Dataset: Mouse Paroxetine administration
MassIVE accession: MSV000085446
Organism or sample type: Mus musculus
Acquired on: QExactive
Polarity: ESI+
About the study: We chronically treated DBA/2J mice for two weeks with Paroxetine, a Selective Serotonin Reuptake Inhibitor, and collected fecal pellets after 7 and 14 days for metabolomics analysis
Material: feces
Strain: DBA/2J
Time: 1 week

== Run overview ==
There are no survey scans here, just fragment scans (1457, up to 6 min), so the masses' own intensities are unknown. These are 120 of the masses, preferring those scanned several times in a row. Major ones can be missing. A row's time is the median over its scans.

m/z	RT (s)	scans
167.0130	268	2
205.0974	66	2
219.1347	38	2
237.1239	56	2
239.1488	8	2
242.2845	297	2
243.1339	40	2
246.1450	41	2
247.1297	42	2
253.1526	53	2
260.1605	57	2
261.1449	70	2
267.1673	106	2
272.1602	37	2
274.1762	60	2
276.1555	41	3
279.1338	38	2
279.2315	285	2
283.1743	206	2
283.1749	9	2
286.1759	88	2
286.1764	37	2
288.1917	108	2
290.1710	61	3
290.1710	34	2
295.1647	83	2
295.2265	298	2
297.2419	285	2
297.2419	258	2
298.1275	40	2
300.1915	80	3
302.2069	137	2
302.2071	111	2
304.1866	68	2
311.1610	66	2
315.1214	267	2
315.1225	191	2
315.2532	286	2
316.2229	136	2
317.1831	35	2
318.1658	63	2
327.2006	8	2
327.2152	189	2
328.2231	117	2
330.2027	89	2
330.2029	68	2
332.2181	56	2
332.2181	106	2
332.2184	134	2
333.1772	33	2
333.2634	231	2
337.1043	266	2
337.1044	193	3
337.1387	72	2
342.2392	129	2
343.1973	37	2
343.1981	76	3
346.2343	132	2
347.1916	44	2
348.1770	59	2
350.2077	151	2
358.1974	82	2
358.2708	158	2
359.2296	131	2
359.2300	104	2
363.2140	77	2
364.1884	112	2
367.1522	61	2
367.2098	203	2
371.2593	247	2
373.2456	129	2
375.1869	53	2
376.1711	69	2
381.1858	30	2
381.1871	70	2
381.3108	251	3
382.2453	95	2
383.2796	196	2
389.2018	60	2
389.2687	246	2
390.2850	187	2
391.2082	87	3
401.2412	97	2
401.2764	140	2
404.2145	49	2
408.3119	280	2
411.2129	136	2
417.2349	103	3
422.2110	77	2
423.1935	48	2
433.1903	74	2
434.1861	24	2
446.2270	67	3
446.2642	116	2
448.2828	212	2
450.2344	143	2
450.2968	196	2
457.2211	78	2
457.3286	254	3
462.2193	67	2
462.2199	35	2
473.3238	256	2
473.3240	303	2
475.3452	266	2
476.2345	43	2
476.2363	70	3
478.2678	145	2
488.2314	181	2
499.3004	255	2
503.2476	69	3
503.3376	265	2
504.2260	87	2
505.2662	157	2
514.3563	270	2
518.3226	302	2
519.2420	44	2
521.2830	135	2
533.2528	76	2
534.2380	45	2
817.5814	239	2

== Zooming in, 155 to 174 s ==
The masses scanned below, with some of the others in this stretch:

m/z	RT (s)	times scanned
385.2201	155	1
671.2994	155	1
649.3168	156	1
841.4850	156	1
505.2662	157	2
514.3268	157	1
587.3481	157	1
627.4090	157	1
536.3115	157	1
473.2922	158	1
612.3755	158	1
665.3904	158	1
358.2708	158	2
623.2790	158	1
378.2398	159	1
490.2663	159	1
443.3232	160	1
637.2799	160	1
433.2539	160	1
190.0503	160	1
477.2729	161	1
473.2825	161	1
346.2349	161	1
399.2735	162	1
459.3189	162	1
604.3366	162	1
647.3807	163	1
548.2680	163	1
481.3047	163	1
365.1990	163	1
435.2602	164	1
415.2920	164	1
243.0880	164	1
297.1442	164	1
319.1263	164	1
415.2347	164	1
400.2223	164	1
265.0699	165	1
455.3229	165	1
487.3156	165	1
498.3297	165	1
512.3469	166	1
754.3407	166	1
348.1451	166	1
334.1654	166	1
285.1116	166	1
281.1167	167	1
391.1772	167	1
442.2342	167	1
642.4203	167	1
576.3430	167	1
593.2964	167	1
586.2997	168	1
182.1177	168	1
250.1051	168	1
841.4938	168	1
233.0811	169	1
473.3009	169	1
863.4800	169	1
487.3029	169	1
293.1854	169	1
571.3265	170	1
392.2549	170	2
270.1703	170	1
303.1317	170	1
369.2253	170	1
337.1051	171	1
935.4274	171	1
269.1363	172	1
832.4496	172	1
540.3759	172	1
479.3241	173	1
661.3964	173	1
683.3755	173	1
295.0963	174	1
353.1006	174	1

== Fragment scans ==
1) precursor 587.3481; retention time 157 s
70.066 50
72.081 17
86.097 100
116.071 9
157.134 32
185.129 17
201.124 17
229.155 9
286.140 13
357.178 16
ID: Small ions: 116.071 C5H10NO2+, 86.097 C5H12N+, 72.081 C4H10N+, 70.066 C4H8N+. Commonly read as 86.097 (leucine or isoleucine immonium), 70.066 (proline immonium), though other structures fit. No formula scored well. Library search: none.

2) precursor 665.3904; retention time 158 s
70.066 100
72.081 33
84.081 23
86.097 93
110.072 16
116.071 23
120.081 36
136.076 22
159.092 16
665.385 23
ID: Small ions: 159.092 C10H11N2+, 116.071 C5H10NO2+, 86.097 C5H12N+, 84.081 C5H10N+, 72.081 C4H10N+, 70.066 C4H8N+. Commonly read as 159.092 (tryptophan immonium), 86.097 (leucine or isoleucine immonium), 84.081 (lysine or pipecolate immonium), though other structures fit. No formula scored well. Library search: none.

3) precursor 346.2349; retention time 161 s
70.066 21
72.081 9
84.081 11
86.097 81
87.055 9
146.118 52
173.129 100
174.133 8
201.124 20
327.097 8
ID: Likely formula C16H31N3O5 ([M+H]+, ion C16H32N3O5+).
Annotated peaks: 201.124 C9H17N2O3+ (loss of C7H15NO2); 173.129 C8H17N2O2+ (loss of C8H15NO3); 146.118 C7H16NO2+; 87.055 C3H7N2O+; 86.097 C5H12N+; 84.081 C5H10N+; 72.081 C4H10N+; 70.066 C4H8N+

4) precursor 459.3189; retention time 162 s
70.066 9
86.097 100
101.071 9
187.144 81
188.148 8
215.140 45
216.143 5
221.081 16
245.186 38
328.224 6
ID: Likely formula C22H42N4O6 ([M+H]+, ion C22H43N4O6+).
Annotated peaks: 328.224 C16H30N3O4+ (loss of C6H13NO2); 245.186 C12H25N2O3+; 215.140 C10H19N2O3+; 187.144 C9H19N2O2+; 101.071 C4H9N2O+; 86.097 C5H12N+; 70.066 C4H8N+

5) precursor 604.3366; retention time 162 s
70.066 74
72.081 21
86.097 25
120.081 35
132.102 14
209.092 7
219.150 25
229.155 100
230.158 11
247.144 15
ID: Composition C30H46N5O8+; not identified further. Likely class: Polypeptides.
Annotated peaks: 247.144 C14H19N2O2+; 229.155 C11H21N2O3+; 219.150 C13H19N2O+; 209.092 C10H13N2O3+; 132.102 C6H14NO2+; 86.097 C5H12N+; 72.081 C4H10N+; 70.066 C4H8N+

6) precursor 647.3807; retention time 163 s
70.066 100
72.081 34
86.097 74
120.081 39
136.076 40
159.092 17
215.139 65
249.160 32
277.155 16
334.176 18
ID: Small ions: 159.092 C10H11N2+, 86.097 C5H12N+, 72.081 C4H10N+, 70.066 C4H8N+. Commonly read as 159.092 (tryptophan immonium), 86.097 (leucine or isoleucine immonium), 70.066 (proline immonium), though other structures fit. No formula scored well. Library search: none.

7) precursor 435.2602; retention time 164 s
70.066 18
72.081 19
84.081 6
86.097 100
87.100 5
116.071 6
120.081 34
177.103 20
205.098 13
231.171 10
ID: Likely formula C22H34N4O5 ([M+H]+, ion C22H35N4O5+).
Annotated peaks: 231.171 C11H23N2O3+; 205.098 C11H13N2O2+; 177.103 C10H13N2O+; 116.071 C5H10NO2+; 86.097 C5H12N+; 84.081 C5H10N+; 72.081 C4H10N+; 70.066 C4H8N+

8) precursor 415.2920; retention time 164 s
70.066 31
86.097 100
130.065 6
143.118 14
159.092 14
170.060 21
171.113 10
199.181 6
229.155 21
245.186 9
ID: Likely formula C20H38N4O5 ([M+H]+, ion C20H39N4O5+).
Annotated peaks: 245.186 C12H25N2O3+ (loss of C8H14N2O2); 229.155 C11H21N2O3+ (loss of C9H18N2O2); 199.181 C11H23N2O+; 171.113 C8H15N2O2+; 170.060 C11H8NO+; 159.092 C10H11N2+; 143.118 C7H15N2O+; 130.065 C9H8N+; 86.097 C5H12N+; 70.066 C4H8N+

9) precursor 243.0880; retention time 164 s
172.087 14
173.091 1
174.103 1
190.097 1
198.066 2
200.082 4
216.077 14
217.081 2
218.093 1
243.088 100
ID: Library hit: lumichrome; C12H10N4O2; [M+H]+; Cc1cc2nc3[nH]c(=O)[nH]c(=O)c3nc2cc1C. Class: Organoheterocyclic compounds > Pteridines and derivatives.
Annotated peaks: 243.088 C12H11N4O2+ (precursor); 216.077 C11H10N3O2+ (loss of HCN); 200.082 C11H10N3O+ (loss of HNCO); 198.066 C11H8N3O+ (loss of CH3NO); 172.087 C10H10N3+ (loss of C2HNO2)

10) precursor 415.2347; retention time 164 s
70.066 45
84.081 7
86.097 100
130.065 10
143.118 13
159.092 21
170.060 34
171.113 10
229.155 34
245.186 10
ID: Likely formula C22H30N4O4 ([M+H]+, ion C22H31N4O4+).
Candidates for C22H30N4O4 [M+H]+, with the chance of each: 49% CCC(C)C(NC(=O)C1CCCN1C(=O)C(N)Cc1c[nH]c2ccccc12)C(=O)O; 5% CC(C)CC(NC(=O)C1CCCN1C(=O)C(N)Cc1c[nH]c2ccccc12)C(=O)O; 46% none of these
Annotated peaks: 245.186 C12H25N2O3+ (loss of C10H6N2O); 229.155 C11H21N2O3+ (loss of C11H10N2O); 171.113 C8H15N2O2+; 170.060 C11H8NO+; 159.092 C10H11N2+; 143.118 C7H15N2O+; 130.065 C9H8N+; 86.097 C5H12N+; 84.081 C5H10N+; 70.066 C4H8N+

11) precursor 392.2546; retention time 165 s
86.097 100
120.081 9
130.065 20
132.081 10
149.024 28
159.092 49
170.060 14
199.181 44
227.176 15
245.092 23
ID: [M+H]+ of C21H33N3O4; a weak lead is Leu-Leu-Phe, CC(C)CC(N)C(=O)NC(CC(C)C)C(=O)NC(Cc1ccccc1)C(=O)O or something close to it. Likely class: Polypeptides.
Candidates for C21H33N3O4 [M+H]+, with the chance of each: 10% Leu-Leu-Phe, CC(C)CC(N)C(=O)NC(CC(C)C)C(=O)NC(Cc1ccccc1)C(=O)O; 4% Leu-Ile-Phe, CCC(C)C(NC(=O)C(N)CC(C)C)C(=O)NC(Cc1ccccc1)C(=O)O; 86% none of these
Annotated peaks: 227.176 C12H23N2O2+ (loss of C9H11NO2); 199.181 C11H23N2O+ (loss of C10H11NO3); 170.060 C11H8NO+; 159.092 C10H11N2+; 149.024 C8H5O3+; 132.081 C9H10N+; 130.065 C9H8N+; 86.097 C5H12N+

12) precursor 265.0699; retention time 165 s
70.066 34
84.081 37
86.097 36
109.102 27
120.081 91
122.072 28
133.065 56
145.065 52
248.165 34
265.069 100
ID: Comes out with scan 9, and together they fit one molecule, C12H10N4O2, as [M+H]+ there and [M+Na]+ here. The ion is then C12H10N4NaO2+.

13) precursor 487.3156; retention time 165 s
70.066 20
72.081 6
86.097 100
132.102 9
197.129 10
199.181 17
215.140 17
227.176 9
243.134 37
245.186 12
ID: Likely formula C23H42N4O7 ([M+H]+, ion C23H43N4O7+).
Annotated peaks: 245.186 C12H25N2O3+; 243.134 C11H19N2O4+; 227.176 C12H23N2O2+; 215.140 C10H19N2O3+; 199.181 C11H23N2O+; 197.129 C10H17N2O2+; 132.102 C6H14NO2+; 86.097 C5H12N+; 72.081 C4H10N+; 70.066 C4H8N+

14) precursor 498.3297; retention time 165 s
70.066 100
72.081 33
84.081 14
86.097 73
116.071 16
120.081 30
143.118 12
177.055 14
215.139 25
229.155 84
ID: Ion formula probably C24H44N5O6+.
Annotated peaks: 229.155 C11H21N2O3+; 215.139 C10H19N2O3+; 177.055 C10H9O3+; 143.118 C7H15N2O+; 116.071 C5H10NO2+; 86.097 C5H12N+; 84.081 C5H10N+; 72.081 C4H10N+; 70.066 C4H8N+

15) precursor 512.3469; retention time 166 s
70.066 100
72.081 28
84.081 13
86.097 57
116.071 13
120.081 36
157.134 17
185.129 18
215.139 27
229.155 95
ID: Ion formula probably C25H46N5O6+.
Annotated peaks: 229.155 C11H21N2O3+; 215.139 C10H19N2O3+; 185.129 C9H17N2O2+; 157.134 C8H17N2O+; 116.071 C5H10NO2+; 86.097 C5H12N+; 84.081 C5H10N+; 72.081 C4H10N+; 70.066 C4H8N+

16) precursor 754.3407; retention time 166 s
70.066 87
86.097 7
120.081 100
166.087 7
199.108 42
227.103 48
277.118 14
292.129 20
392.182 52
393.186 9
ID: Likely formula C36H47N7O11 ([M+H]+, ion C36H48N7O11+). Likely class: Polypeptides.
Annotated peaks: 292.129 C14H18N3O4+; 199.108 C9H15N2O3+; 166.087 C9H12NO2+; 86.097 C5H12N+; 70.066 C4H8N+

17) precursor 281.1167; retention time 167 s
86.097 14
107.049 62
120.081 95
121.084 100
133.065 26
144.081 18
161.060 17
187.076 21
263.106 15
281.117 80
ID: Precursor loses H2O to 263.106. Small ions: 144.081 C10H10N+, 86.097 C5H12N+. No formula scored well. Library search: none.

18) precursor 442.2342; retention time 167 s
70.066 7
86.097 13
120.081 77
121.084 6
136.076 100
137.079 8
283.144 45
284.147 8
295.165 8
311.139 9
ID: Likely formula C24H31N3O5 ([M+H]+, ion C24H32N3O5+). Likely class: Carboxylic acids and derivatives.
Candidates for C24H31N3O5 [M+H]+, with the chance of each: 9% Tyr-Phe-Leu, CC(C)CC(NC(=O)C(Cc1ccccc1)NC(=O)C(N)Cc1ccc(O)cc1)C(=O)O; 8% Phe-Tyr-Leu, CC(C)CC(NC(=O)C(Cc1ccc(O)cc1)NC(=O)C(N)Cc1ccccc1)C(=O)O; 6% Phe-Tyr-Ile, CCC(C)C(NC(=O)C(Cc1ccc(O)cc1)NC(=O)C(N)Cc1ccccc1)C(=O)O; 4% Tyr-Phe-Ile, CCC(C)C(NC(=O)C(Cc1ccccc1)NC(=O)C(N)Cc1ccc(O)cc1)C(=O)O; 73% none of these
Annotated peaks: 311.139 C18H19N2O3+ (loss of C6H13NO2); 295.165 C15H23N2O4+ (loss of C9H9NO); 283.144 C17H19N2O2+ (loss of C7H13NO3); 136.076 C8H10NO+; 86.097 C5H12N+; 70.066 C4H8N+

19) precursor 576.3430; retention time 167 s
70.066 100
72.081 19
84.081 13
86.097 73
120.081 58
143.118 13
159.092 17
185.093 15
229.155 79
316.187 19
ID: [M+H]+ of C29H45N5O7; a weak lead is CCC(C)C(NC(=O)C(CO)NC(=O)C1CCCN1C(=O)C(CC(C)C)NC(=O)C(N)Cc1ccccc1)C(=O)O or something close to it. Likely class: Polypeptides.
Annotated peaks: 316.187 C14H26N3O5+; 229.155 C11H21N2O3+; 185.093 C8H13N2O3+; 159.092 C10H11N2+; 143.118 C7H15N2O+; 86.097 C5H12N+; 84.081 C5H10N+; 72.081 C4H10N+; 70.066 C4H8N+

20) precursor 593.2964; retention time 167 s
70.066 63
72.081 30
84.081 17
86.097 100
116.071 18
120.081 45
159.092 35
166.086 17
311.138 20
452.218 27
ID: Small ions: 159.092 C10H11N2+, 116.071 C5H10NO2+, 86.097 C5H12N+, 84.081 C5H10N+, 72.081 C4H10N+, 70.066 C4H8N+. Commonly read as 159.092 (tryptophan immonium), 86.097 (leucine or isoleucine immonium), 84.081 (lysine or pipecolate immonium), though other structures fit. No formula scored well. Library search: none.

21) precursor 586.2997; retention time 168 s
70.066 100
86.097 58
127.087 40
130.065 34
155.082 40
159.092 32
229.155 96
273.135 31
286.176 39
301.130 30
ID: Likely formula C28H39N7O7 ([M+H]+, ion C28H40N7O7+). Likely class: Polypeptides.
Annotated peaks: 229.155 C11H21N2O3+; 159.092 C10H11N2+; 155.082 C7H11N2O2+; 130.065 C9H8N+; 127.087 C6H11N2O+; 86.097 C5H12N+; 70.066 C4H8N+

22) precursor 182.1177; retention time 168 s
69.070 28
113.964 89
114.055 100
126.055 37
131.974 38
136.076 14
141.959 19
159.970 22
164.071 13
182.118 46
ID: Likely formula C10H15NO2 ([M+H]+, ion C10H16NO2+).

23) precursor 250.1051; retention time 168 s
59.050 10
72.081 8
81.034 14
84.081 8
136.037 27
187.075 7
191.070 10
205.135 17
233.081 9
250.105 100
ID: Likely formula C11H17NO4 ([M+Na]+, ion C11H17NNaO4+).
Annotated peaks: 250.105 C11H17NNaO4+ (precursor); 191.070 C11H11O3+; 136.037 C5H7NNaO2+ (loss of C6H10O2); 84.081 C5H10N+ (loss of C6H7NaO4); 81.034 C5H5O+ (loss of C6H12NNaO3); 72.081 C4H10N+ (loss of C7H7NaO4); 59.050 C3H7O+ (loss of C8H10NNaO3)

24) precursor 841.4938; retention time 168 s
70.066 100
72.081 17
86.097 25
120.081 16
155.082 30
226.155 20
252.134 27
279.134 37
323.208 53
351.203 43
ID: Small ions: 86.097 C5H12N+, 72.081 C4H10N+, 70.066 C4H8N+. Commonly read as 86.097 (leucine or isoleucine immonium), 70.066 (proline immonium), though other structures fit. No formula scored well. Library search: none.

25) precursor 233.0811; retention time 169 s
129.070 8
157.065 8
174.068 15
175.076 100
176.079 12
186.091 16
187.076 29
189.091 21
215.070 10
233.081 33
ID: Composition C13H13O4+; not identified further.
Annotated peaks: 233.081 C13H13O4+ (precursor); 215.070 C13H11O3+ (loss of H2O); 189.091 C12H13O2+ (loss of CO2); 187.076 C12H11O2+ (loss of CH2O2); 175.076 C11H11O2+ (loss of C2H2O2); 174.068 C11H10O2+•; 157.065 C11H9O+ (loss of C2H4O3); 129.070 C10H9+ (loss of C3H4O4)

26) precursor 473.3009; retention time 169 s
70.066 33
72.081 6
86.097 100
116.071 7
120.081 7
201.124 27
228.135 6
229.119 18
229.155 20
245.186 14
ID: Small ions: 116.071 C5H10NO2+, 86.097 C5H12N+, 72.081 C4H10N+, 70.066 C4H8N+. Commonly read as 86.097 (leucine or isoleucine immonium), 70.066 (proline immonium), though other structures fit. Tentative formulas, best first: C27H41N2O5+ 0.30. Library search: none.

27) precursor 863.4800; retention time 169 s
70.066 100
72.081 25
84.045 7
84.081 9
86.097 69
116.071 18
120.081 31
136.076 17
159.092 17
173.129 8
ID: Small ions: 136.076 C8H10NO+, 116.071 C5H10NO2+, 86.097 C5H12N+, 84.081 C5H10N+, 84.045 C4H6NO+, 72.081 C4H10N+, 70.066 C4H8N+. Commonly read as 136.076 (tyrosine immonium), 86.097 (leucine or isoleucine immonium), 70.066 (proline immonium), though other structures fit. No formula scored well. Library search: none.

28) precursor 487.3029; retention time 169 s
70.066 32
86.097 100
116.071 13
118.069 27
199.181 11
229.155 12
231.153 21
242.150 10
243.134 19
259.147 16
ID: Small ions: 116.071 C5H10NO2+, 86.097 C5H12N+, 70.066 C4H8N+. Commonly read as 86.097 (leucine or isoleucine immonium), 70.066 (proline immonium), though other structures fit. No formula scored well. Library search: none.

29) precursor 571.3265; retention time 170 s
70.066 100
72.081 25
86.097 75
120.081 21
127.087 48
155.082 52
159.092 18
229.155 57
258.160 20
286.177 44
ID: Small ions: 159.092 C10H11N2+, 86.097 C5H12N+, 72.081 C4H10N+, 70.066 C4H8N+. Commonly read as 159.092 (tryptophan immonium), 86.097 (leucine or isoleucine immonium), 70.066 (proline immonium), though other structures fit. No formula scored well. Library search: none.

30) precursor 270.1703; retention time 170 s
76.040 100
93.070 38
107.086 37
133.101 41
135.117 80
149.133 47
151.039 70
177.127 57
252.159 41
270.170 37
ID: Composition C14H24NO4+; not identified further.
Candidates for C14H23NO4 [M+H]+, with the chance of each: 12% CCCCCC1C(=O)CCC1CC(=O)NCC(=O)O (in silico); 88% none of these
Annotated peaks: 270.170 C14H24NO4+ (precursor); 252.159 C14H22NO3+ (loss of H2O); 177.127 C12H17O+ (loss of C2H7NO3); 149.133 C11H17+ (loss of C3H7NO4); 135.117 C10H15+ (loss of C4H9NO4); 133.101 C10H13+ (loss of C4H11NO4); 107.086 C8H11+ (loss of C6H13NO4); 93.070 C7H9+ (loss of C7H15NO4); 76.040 C2H6NO2+ (loss of C12H18O2)

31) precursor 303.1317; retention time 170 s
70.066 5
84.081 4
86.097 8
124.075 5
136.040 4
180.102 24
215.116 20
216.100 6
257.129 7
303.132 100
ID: Ion formula probably C14H20N2NaO4+. Another ion of the same compound would help confirm this.
Annotated peaks: 303.132 C14H20N2NaO4+ (precursor); 216.100 C11H15NNaO2+ (loss of C3H5NO2); 215.116 C11H16N2NaO+ (loss of C3H4O3); 180.102 C10H14NO2+ (loss of C4H6NNaO2); 136.040 C7H6NO2+ (loss of C7H14NNaO2); 124.075 C7H10NO+ (loss of C7H10NNaO3); 86.097 C5H12N+; 84.081 C5H10N+; 70.066 C4H8N+

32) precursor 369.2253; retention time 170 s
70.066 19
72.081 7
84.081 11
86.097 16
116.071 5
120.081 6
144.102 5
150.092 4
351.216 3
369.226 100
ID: Precursor loses H2O to 351.216. Small ions: 144.102 C7H14NO2+, 116.071 C5H10NO2+, 86.097 C5H12N+, 84.081 C5H10N+, 72.081 C4H10N+, 70.066 C4H8N+. Commonly read as 86.097 (leucine or isoleucine immonium), 84.081 (lysine or pipecolate immonium), 70.066 (proline immonium), though other structures fit. No formula scored well. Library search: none.

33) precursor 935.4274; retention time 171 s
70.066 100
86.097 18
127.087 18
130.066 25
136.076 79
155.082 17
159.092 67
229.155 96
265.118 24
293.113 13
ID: Ion formula probably C44H59N10O13+.
Annotated peaks: 265.118 C13H17N2O4+; 229.155 C11H21N2O3+; 159.092 C10H11N2+; 155.082 C7H11N2O2+; 136.076 C8H10NO+; 130.066 C9H8N+; 127.087 C6H11N2O+; 86.097 C5H12N+; 70.066 C4H8N+

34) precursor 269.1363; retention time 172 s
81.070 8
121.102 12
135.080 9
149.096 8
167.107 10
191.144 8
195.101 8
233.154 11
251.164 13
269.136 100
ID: Small ions: 81.070 C6H9+. No formula scored well. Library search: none.

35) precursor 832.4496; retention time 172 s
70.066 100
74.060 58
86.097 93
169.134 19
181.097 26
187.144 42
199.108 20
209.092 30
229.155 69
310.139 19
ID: Small ions: 86.097 C5H12N+, 74.060 C3H8NO+, 70.066 C4H8N+. Commonly read as 86.097 (leucine or isoleucine immonium), 70.066 (proline immonium), though other structures fit. No formula scored well. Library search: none.

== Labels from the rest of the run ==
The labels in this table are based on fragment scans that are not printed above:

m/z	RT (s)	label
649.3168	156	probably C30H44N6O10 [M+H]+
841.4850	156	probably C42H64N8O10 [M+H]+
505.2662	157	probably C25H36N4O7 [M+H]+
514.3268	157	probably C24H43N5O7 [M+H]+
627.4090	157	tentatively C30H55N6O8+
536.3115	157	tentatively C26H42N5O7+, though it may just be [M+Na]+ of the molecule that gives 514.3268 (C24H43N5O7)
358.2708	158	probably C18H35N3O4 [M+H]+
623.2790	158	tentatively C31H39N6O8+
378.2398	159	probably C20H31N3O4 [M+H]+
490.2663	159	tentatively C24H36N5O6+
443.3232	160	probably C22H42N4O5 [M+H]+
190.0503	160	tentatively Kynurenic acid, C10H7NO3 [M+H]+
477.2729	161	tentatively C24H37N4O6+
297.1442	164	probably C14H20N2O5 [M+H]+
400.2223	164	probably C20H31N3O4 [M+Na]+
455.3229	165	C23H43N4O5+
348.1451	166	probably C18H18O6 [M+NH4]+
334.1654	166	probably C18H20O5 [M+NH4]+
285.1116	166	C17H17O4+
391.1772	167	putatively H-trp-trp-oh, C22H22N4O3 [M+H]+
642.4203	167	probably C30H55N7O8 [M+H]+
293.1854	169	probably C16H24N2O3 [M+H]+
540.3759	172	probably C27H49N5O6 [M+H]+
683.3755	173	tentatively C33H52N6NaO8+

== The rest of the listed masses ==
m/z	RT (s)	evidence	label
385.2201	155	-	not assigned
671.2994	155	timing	probably [M+Na]+ of the molecule that gives 649.3168 (C30H44N6O10)
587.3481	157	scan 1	not assigned
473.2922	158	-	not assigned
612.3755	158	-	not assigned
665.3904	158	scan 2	not assigned
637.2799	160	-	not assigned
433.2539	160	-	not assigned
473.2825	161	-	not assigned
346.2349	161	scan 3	probably C16H31N3O5 [M+H]+
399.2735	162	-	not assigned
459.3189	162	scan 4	probably C22H42N4O6 [M+H]+
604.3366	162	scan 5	C30H46N5O8+
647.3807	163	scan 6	not assigned
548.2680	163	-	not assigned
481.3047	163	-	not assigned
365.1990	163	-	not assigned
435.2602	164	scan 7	probably C22H34N4O5 [M+H]+
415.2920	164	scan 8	probably C20H38N4O5 [M+H]+
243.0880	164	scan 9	putatively lumichrome, C12H10N4O2 [M+H]+
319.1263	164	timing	probably [M+Na]+ of the molecule that gives 297.1442 (C14H20N2O5)
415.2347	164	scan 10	probably C22H30N4O4 [M+H]+
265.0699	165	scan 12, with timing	probably [M+Na]+ of the molecule that gives 243.0880 (putatively lumichrome)
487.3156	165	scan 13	probably C23H42N4O7 [M+H]+
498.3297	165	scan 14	tentatively C24H44N5O6+
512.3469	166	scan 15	tentatively C25H46N5O6+
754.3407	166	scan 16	probably C36H47N7O11 [M+H]+
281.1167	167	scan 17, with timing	probably [M+H-2H2O]+ of the molecule that gives 334.1654 (C18H20O5)
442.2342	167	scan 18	probably C24H31N3O5 [M+H]+
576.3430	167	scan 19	tentatively CCC(C)C(NC(=O)C(CO)NC(=O)C1CCCN1C(=O)C(CC(C)C)NC(=O)C(N)Cc1ccccc1)C(=O)O or an isomer, C29H45N5O7 [M+H]+
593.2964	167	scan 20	not assigned
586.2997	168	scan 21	probably C28H39N7O7 [M+H]+
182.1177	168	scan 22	probably C10H15NO2 [M+H]+
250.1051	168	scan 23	probably C11H17NO4 [M+Na]+
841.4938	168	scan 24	not assigned
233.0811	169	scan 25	C13H13O4+
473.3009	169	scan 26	not assigned
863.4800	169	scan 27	not assigned
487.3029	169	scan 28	not assigned
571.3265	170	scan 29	not assigned
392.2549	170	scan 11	tentatively Leu-Leu-Phe or an isomer, C21H33N3O4 [M+H]+
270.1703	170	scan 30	C14H24NO4+
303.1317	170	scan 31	tentatively C14H20N2NaO4+
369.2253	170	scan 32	not assigned
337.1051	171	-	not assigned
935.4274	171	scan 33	tentatively C44H59N10O13+
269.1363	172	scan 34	not assigned
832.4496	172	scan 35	not assigned
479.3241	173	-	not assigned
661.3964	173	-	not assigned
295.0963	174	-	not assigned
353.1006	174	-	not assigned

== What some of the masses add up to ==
- At 156 s, 2 masses probably come from one molecule, C30H44N6O10: 649.3168 [M+H]+ and 671.2994 [M+Na]+.
- At 164 s, 2 masses probably come from one molecule, putatively lumichrome (C12H10N4O2): 243.0880 [M+H]+ and 265.0699 [M+Na]+.
- At 164 s, 2 masses probably come from one molecule, C14H20N2O5: 297.1442 [M+H]+ and 319.1263 [M+Na]+.
- At 166 s, 2 masses probably come from one molecule, C18H20O5: 334.1654 [M+NH4]+ and 281.1167 [M+H-2H2O]+.